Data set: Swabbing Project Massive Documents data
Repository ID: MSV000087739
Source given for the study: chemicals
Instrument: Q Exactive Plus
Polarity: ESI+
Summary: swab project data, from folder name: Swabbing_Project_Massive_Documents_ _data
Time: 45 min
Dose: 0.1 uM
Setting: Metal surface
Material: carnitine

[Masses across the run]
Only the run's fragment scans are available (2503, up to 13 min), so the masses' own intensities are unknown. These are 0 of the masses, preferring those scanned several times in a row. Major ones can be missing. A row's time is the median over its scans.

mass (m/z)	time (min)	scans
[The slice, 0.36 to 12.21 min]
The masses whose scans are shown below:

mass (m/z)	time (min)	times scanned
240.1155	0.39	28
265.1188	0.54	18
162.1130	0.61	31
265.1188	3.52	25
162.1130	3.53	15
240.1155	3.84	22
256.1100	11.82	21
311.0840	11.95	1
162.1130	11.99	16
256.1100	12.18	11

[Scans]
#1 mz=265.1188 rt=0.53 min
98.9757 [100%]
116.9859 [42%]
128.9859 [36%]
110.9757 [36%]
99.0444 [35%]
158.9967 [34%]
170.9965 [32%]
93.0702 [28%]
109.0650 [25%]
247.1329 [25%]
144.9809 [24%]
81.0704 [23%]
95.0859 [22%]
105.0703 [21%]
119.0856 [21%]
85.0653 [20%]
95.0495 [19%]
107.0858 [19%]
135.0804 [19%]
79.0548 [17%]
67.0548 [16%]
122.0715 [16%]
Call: The ion is C13H17N2O4+. This scan alone may not settle the call.
Fragment ions: m/z 67.0548 C5H7+ loss of C8H10N2O4 | m/z 79.0548 C6H7+ loss of C7H10N2O4 | m/z 81.0704 C6H9+ loss of C7H8N2O4 | m/z 85.0653 C5H9O+ loss of C8H8N2O3 | m/z 93.0702 C7H9+ loss of C6H8N2O4 | m/z 95.0495 C6H7O+ loss of C7H10N2O3 | m/z 95.0859 C7H11+ loss of C6H6N2O4 | m/z 99.0444 C5H7O2+ loss of C8H10N2O2 | m/z 105.0703 C8H9+ loss of C5H8N2O4 | m/z 107.0858 C8H11+ loss of C5H6N2O4 | m/z 109.0650 C7H9O+ loss of C6H8N2O3 | m/z 119.0856 C9H11+ loss of C4H6N2O4 | m/z 122.0715 C8H10O+• | m/z 135.0804 C9H11O+ loss of C4H6N2O3

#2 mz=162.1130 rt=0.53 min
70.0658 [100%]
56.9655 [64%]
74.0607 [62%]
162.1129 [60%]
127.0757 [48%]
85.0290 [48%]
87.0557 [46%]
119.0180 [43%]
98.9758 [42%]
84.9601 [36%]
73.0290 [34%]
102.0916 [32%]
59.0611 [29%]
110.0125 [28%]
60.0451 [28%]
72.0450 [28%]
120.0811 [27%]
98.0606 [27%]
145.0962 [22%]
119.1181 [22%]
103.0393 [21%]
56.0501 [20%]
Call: Tentative composition C7H16NO3+.
Fragment ions: m/z 56.0501 C3H6N+ loss of C4H10O3 | m/z 60.0451 C2H6NO+ loss of C5H10O2 | m/z 70.0658 C4H8N+ loss of C3H8O3 | m/z 72.0450 C3H6NO+ loss of C4H10O2 | m/z 73.0290 C3H5O2+ loss of C4H11NO | m/z 74.0607 C3H8NO+ loss of C4H8O2 | m/z 85.0290 C4H5O2+ | m/z 98.0606 C5H8NO+ | m/z 102.0916 C5H12NO+ loss of C2H4O2 | m/z 103.0393 C4H7O3+ loss of C3H9N | m/z 127.0757 C7H11O2+ loss of H2O + NH3 | m/z 162.1129 precursor

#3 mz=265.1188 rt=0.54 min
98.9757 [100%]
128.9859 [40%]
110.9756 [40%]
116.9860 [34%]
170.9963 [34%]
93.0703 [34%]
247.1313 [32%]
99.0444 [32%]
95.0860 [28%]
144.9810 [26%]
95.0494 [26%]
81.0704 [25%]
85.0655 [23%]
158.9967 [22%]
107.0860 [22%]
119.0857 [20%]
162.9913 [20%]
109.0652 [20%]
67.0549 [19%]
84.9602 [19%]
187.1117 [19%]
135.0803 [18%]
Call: The ion is C13H17N2O4+. This scan alone may not settle the call.
Fragment ions: m/z 67.0549 C5H7+ loss of C8H10N2O4 | m/z 81.0704 C6H9+ loss of C7H8N2O4 | m/z 85.0655 C5H9O+ loss of C8H8N2O3 | m/z 93.0703 C7H9+ loss of C6H8N2O4 | m/z 95.0494 C6H7O+ loss of C7H10N2O3 | m/z 95.0860 C7H11+ loss of C6H6N2O4 | m/z 99.0444 C5H7O2+ loss of C8H10N2O2 | m/z 107.0860 C8H11+ loss of C5H6N2O4 | m/z 109.0652 C7H9O+ loss of C6H8N2O3 | m/z 119.0857 C9H11+ loss of C4H6N2O4 | m/z 135.0803 C9H11O+ loss of C4H6N2O3

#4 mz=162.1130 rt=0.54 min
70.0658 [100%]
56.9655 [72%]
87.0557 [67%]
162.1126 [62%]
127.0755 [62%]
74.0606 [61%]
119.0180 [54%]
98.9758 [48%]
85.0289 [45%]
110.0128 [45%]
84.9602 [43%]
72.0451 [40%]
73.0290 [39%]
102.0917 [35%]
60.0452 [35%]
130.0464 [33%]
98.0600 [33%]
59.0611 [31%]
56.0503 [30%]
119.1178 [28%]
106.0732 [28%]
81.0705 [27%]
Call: Tentative composition C7H16NO3+.
Fragment ions: m/z 56.0503 C3H6N+ loss of C4H10O3 | m/z 60.0452 C2H6NO+ loss of C5H10O2 | m/z 70.0658 C4H8N+ loss of C3H8O3 | m/z 72.0451 C3H6NO+ loss of C4H10O2 | m/z 73.0290 C3H5O2+ loss of C4H11NO | m/z 74.0606 C3H8NO+ loss of C4H8O2 | m/z 81.0705 C6H9+ | m/z 85.0289 C4H5O2+ | m/z 98.0600 C5H8NO+ | m/z 102.0917 C5H12NO+ loss of C2H4O2 | m/z 127.0755 C7H11O2+ loss of H2O + NH3 | m/z 162.1126 precursor

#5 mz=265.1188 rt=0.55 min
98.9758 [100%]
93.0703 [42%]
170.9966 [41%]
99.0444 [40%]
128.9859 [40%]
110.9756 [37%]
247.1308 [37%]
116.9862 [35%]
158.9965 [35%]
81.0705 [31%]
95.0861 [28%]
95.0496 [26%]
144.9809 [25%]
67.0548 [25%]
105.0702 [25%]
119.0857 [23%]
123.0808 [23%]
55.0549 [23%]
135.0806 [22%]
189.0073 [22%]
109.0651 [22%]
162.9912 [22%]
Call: The ion is C13H17N2O4+. This scan alone may not settle the call.
Fragment ions: m/z 55.0549 C4H7+ | m/z 67.0548 C5H7+ loss of C8H10N2O4 | m/z 81.0705 C6H9+ loss of C7H8N2O4 | m/z 93.0703 C7H9+ loss of C6H8N2O4 | m/z 95.0496 C6H7O+ loss of C7H10N2O3 | m/z 95.0861 C7H11+ loss of C6H6N2O4 | m/z 99.0444 C5H7O2+ loss of C8H10N2O2 | m/z 105.0702 C8H9+ loss of C5H8N2O4 | m/z 109.0651 C7H9O+ loss of C6H8N2O3 | m/z 119.0857 C9H11+ loss of C4H6N2O4 | m/z 123.0808 C8H11O+ loss of C5H6N2O3 | m/z 135.0806 C9H11O+ loss of C4H6N2O3

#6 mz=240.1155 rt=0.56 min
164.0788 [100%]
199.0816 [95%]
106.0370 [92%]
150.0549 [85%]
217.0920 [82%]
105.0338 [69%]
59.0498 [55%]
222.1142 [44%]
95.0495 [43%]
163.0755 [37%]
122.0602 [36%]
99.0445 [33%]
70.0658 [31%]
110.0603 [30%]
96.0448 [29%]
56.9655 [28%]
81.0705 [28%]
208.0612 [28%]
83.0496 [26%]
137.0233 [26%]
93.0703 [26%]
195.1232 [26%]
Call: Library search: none. Formula: undetermined. Fragments with one fitting formula: 93.0703 C7H9+, 81.0705 C6H9+, 70.0658 C4H8N+, 59.0498 C3H7O+. Often a marker: 70.0658 (proline immonium); isomers are possible.

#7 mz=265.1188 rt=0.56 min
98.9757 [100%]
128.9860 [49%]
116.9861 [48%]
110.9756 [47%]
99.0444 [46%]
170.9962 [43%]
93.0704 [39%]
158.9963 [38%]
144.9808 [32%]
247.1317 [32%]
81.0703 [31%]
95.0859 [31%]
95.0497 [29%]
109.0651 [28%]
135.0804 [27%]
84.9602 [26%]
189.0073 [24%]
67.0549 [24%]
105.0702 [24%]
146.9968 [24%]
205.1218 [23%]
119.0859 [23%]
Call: The ion is C13H17N2O4+. This scan alone may not settle the call.
Fragment ions: m/z 67.0549 C5H7+ loss of C8H10N2O4 | m/z 81.0703 C6H9+ loss of C7H8N2O4 | m/z 93.0704 C7H9+ loss of C6H8N2O4 | m/z 95.0497 C6H7O+ loss of C7H10N2O3 | m/z 95.0859 C7H11+ loss of C6H6N2O4 | m/z 99.0444 C5H7O2+ loss of C8H10N2O2 | m/z 105.0702 C8H9+ loss of C5H8N2O4 | m/z 109.0651 C7H9O+ loss of C6H8N2O3 | m/z 119.0859 C9H11+ loss of C4H6N2O4 | m/z 135.0804 C9H11O+ loss of C4H6N2O3

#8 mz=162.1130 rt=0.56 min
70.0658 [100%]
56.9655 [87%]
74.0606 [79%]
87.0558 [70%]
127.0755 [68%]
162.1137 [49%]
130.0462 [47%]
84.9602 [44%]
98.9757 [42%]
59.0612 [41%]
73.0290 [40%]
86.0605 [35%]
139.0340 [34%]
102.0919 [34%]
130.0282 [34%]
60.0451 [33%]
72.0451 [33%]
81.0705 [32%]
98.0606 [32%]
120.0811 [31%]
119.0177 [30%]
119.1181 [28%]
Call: Tentative composition C7H16NO3+.

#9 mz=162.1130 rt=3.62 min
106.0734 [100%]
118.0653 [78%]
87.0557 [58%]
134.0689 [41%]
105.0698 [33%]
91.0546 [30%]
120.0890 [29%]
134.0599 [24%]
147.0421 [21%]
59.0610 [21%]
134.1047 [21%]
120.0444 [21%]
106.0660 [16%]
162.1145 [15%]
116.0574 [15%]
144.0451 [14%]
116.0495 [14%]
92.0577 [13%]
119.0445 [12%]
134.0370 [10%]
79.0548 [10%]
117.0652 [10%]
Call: The ion is C7H16NO3+. Some main peaks are unassigned, so the spectrum may be mixed.

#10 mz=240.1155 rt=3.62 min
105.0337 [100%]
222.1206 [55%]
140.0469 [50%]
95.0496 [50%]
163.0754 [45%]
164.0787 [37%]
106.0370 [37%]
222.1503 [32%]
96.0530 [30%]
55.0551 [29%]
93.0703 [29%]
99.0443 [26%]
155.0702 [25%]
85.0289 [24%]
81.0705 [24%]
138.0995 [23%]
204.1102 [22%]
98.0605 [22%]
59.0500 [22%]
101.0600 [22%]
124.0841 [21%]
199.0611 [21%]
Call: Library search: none. Formula: undetermined. Fragments with one fitting formula: 93.0703 C7H9+, 81.0705 C6H9+, 59.0500 C3H7O+, 55.0551 C4H7+.

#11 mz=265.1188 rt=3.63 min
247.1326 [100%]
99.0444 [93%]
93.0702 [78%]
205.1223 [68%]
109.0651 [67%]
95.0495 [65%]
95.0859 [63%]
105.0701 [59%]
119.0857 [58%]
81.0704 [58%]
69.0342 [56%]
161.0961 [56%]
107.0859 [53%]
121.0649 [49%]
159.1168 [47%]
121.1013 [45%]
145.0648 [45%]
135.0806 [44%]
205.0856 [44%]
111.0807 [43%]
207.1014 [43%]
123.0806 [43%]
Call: The ion is C13H17N2O4+. Class: Carboxylic acids and derivatives. This scan alone may not settle the call.
Fragment ions: m/z 69.0342 C4H5O+ loss of C9H12N2O3 | m/z 81.0704 C6H9+ loss of C7H8N2O4 | m/z 93.0702 C7H9+ loss of C6H8N2O4 | m/z 95.0495 C6H7O+ loss of C7H10N2O3 | m/z 95.0859 C7H11+ loss of C6H6N2O4 | m/z 99.0444 C5H7O2+ loss of C8H10N2O2 | m/z 105.0701 C8H9+ loss of C5H8N2O4 | m/z 107.0859 C8H11+ loss of C5H6N2O4 | m/z 109.0651 C7H9O+ loss of C6H8N2O3 | m/z 111.0807 C7H11O+ loss of C6H6N2O3 | m/z 119.0857 C9H11+ loss of C4H6N2O4 | m/z 121.0649 C8H9O+ loss of C5H8N2O3 | m/z 121.1013 C9H13+ loss of C4H4N2O4 | m/z 123.0806 C8H11O+ loss of C5H6N2O3 | m/z 135.0806 C9H11O+ loss of C4H6N2O3 | m/z 145.0648 C10H9O+ loss of C3H8N2O3 | m/z 159.1168 C12H15+ loss of CH2N2O4 | m/z 161.0961 C11H13O+ loss of C2H4N2O3 | m/z 205.0856 C12H13O3+ loss of CH4N2O | m/z 207.1014 C12H15O3+ loss of CH2N2O

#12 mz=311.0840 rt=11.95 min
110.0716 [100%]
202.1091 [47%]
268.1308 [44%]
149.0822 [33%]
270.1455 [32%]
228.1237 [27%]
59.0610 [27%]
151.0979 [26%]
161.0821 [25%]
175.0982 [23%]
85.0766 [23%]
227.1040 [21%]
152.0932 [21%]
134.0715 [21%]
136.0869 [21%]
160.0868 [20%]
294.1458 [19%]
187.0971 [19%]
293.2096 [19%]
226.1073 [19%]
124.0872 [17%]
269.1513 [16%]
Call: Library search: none. Formula: undetermined. Fragments with one fitting formula: 85.0766 C4H9N2+, 59.0610 C2H7N2+.

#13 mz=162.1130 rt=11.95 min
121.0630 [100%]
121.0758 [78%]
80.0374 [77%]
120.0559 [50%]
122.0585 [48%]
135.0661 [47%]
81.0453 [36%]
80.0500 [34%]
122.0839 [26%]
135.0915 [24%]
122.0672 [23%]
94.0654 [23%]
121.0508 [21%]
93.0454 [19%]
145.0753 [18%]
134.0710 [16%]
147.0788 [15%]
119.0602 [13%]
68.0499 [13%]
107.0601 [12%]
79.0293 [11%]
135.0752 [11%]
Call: The ion is C7H16NO3+. This scan alone may not settle the call. Some main peaks are unassigned, so the spectrum may be mixed.

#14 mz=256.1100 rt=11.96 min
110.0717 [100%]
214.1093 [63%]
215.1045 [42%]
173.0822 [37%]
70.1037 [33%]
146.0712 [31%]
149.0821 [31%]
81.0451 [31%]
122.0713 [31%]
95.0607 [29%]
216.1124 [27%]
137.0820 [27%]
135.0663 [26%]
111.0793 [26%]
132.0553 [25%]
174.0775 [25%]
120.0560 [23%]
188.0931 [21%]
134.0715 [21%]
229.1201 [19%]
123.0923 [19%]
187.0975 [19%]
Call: Probably not a sample metabolite as such: magnesium adduct ion, MgC18H16+.

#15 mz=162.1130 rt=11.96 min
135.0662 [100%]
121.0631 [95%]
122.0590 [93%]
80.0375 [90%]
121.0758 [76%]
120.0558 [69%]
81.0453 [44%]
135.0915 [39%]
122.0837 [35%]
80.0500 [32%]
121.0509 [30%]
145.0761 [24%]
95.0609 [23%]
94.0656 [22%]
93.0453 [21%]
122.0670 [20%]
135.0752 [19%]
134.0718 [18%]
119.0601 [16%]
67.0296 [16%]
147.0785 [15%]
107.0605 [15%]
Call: The ion is C7H16NO3+. This scan alone may not settle the call. Some main peaks are unassigned, so the spectrum may be mixed.

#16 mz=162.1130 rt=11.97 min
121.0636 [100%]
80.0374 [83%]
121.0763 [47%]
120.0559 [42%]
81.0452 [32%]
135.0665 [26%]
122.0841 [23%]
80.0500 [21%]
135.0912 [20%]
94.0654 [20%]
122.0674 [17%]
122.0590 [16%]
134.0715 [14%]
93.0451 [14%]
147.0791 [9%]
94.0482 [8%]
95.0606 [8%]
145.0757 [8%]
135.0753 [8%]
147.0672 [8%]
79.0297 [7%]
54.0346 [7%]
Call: The ion is C7H16NO3+. This scan alone may not settle the call. Some main peaks are unassigned, so the spectrum may be mixed.

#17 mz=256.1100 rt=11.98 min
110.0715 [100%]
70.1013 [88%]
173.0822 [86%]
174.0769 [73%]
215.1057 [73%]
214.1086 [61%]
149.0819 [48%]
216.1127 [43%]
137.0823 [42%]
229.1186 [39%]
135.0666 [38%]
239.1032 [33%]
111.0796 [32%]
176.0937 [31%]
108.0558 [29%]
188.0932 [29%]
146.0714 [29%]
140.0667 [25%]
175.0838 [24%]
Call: Probably not a sample metabolite as such: magnesium adduct ion, MgC18H16+.

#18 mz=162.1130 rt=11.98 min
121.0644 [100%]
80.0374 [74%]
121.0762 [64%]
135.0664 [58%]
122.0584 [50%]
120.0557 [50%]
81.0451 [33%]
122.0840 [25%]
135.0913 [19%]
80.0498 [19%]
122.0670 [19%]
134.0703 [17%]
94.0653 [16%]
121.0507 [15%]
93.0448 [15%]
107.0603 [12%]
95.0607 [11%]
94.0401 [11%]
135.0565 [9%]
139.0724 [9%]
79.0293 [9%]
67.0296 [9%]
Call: The ion is C7H16NO3+. This scan alone may not settle the call. Some main peaks are unassigned, so the spectrum may be mixed.

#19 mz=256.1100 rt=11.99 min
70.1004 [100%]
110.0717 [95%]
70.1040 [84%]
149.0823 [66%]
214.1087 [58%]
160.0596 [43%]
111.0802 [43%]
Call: Likely inorganic or metal-containing ion. This scan alone may not settle the call.

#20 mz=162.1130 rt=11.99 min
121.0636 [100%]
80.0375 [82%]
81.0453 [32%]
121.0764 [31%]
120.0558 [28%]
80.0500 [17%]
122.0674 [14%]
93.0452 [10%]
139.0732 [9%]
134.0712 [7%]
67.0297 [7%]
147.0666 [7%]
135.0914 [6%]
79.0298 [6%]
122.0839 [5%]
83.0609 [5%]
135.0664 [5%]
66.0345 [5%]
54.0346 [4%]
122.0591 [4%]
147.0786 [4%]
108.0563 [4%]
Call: The ion is C7H16NO3+. This scan alone may not settle the call. Some main peaks are unassigned, so the spectrum may be mixed.

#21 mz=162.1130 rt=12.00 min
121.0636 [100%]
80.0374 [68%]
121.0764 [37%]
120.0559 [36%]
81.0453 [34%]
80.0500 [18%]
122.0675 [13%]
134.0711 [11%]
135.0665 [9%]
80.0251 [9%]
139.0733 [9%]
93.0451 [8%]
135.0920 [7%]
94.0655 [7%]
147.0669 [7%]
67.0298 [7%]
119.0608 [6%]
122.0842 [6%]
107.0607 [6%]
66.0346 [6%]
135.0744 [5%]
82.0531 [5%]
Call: The ion is C7H16NO3+. This scan alone may not settle the call. Some main peaks are unassigned, so the spectrum may be mixed.

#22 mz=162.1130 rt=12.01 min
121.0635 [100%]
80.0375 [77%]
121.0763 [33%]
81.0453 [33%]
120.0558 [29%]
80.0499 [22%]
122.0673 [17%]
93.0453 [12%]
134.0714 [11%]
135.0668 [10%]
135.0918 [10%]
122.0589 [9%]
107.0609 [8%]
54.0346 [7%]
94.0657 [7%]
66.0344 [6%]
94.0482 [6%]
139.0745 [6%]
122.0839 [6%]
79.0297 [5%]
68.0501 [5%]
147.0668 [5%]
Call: The ion is C7H16NO3+. This scan alone may not settle the call. Some main peaks are unassigned, so the spectrum may be mixed.

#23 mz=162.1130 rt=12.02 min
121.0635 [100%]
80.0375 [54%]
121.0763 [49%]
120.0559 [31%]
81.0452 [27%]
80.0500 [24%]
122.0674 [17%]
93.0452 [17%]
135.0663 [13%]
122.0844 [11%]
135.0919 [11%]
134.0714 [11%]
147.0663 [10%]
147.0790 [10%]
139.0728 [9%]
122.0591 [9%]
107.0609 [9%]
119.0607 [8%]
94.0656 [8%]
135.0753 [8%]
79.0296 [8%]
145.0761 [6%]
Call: The ion is C7H16NO3+. This scan alone may not settle the call. Some main peaks are unassigned, so the spectrum may be mixed.

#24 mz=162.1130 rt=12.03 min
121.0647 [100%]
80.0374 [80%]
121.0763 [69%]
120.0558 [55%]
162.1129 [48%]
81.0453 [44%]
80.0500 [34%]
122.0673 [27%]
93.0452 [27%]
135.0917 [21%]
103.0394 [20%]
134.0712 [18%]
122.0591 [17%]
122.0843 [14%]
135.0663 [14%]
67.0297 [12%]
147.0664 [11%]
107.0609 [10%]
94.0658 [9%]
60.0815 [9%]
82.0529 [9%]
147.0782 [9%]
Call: The ion is C7H16NO3+. This scan alone may not settle the call. Some main peaks are unassigned, so the spectrum may be mixed.

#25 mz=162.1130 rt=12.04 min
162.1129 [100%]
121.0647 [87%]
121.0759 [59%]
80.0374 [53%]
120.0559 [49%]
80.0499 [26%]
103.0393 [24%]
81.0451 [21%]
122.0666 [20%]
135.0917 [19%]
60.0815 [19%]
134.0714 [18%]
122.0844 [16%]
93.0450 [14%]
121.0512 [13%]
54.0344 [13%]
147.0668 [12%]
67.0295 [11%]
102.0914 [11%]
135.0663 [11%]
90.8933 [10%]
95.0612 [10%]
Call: The ion is C7H16NO3+.

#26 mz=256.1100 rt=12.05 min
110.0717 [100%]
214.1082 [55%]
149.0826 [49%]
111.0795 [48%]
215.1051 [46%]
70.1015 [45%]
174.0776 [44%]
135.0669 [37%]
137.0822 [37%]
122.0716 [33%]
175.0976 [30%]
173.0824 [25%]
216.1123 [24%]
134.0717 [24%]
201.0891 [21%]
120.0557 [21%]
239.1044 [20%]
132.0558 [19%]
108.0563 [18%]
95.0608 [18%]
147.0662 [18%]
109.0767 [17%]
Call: Probably not a sample metabolite as such: magnesium adduct ion, MgC18H16+.

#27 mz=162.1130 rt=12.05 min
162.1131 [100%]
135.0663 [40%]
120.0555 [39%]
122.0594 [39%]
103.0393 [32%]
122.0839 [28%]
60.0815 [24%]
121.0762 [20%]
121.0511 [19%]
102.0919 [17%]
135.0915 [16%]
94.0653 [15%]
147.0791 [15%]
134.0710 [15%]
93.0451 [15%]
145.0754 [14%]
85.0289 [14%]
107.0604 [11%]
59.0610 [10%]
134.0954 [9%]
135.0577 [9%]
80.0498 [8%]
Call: The ion is C7H16NO3+.

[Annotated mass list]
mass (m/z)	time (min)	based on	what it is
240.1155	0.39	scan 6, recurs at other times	not assigned (perhaps background, or a peak's tail)
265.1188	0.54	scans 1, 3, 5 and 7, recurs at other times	probably C13H17N2O4+ (perhaps background, or a peak's tail)
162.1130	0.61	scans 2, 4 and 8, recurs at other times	tentatively C7H16NO3+ (perhaps background, or a peak's tail)
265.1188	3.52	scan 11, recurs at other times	probably C13H17N2O4+ (perhaps background, or a peak's tail)
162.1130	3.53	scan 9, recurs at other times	probably C7H16NO3+ (the spectrum may be mixed) (perhaps background, or a peak's tail)
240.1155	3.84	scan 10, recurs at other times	not assigned (perhaps background, or a peak's tail)
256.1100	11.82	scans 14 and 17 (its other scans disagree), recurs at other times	probably a magnesium adduct ion (perhaps background, or a peak's tail)
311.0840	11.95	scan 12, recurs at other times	not assigned (perhaps background, or a peak's tail)
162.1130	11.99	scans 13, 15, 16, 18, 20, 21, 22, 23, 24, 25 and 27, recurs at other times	probably C7H16NO3+ (the spectrum may be mixed) (perhaps background, or a peak's tail)
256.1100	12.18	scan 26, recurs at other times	probably a magnesium adduct ion (perhaps background, or a peak's tail)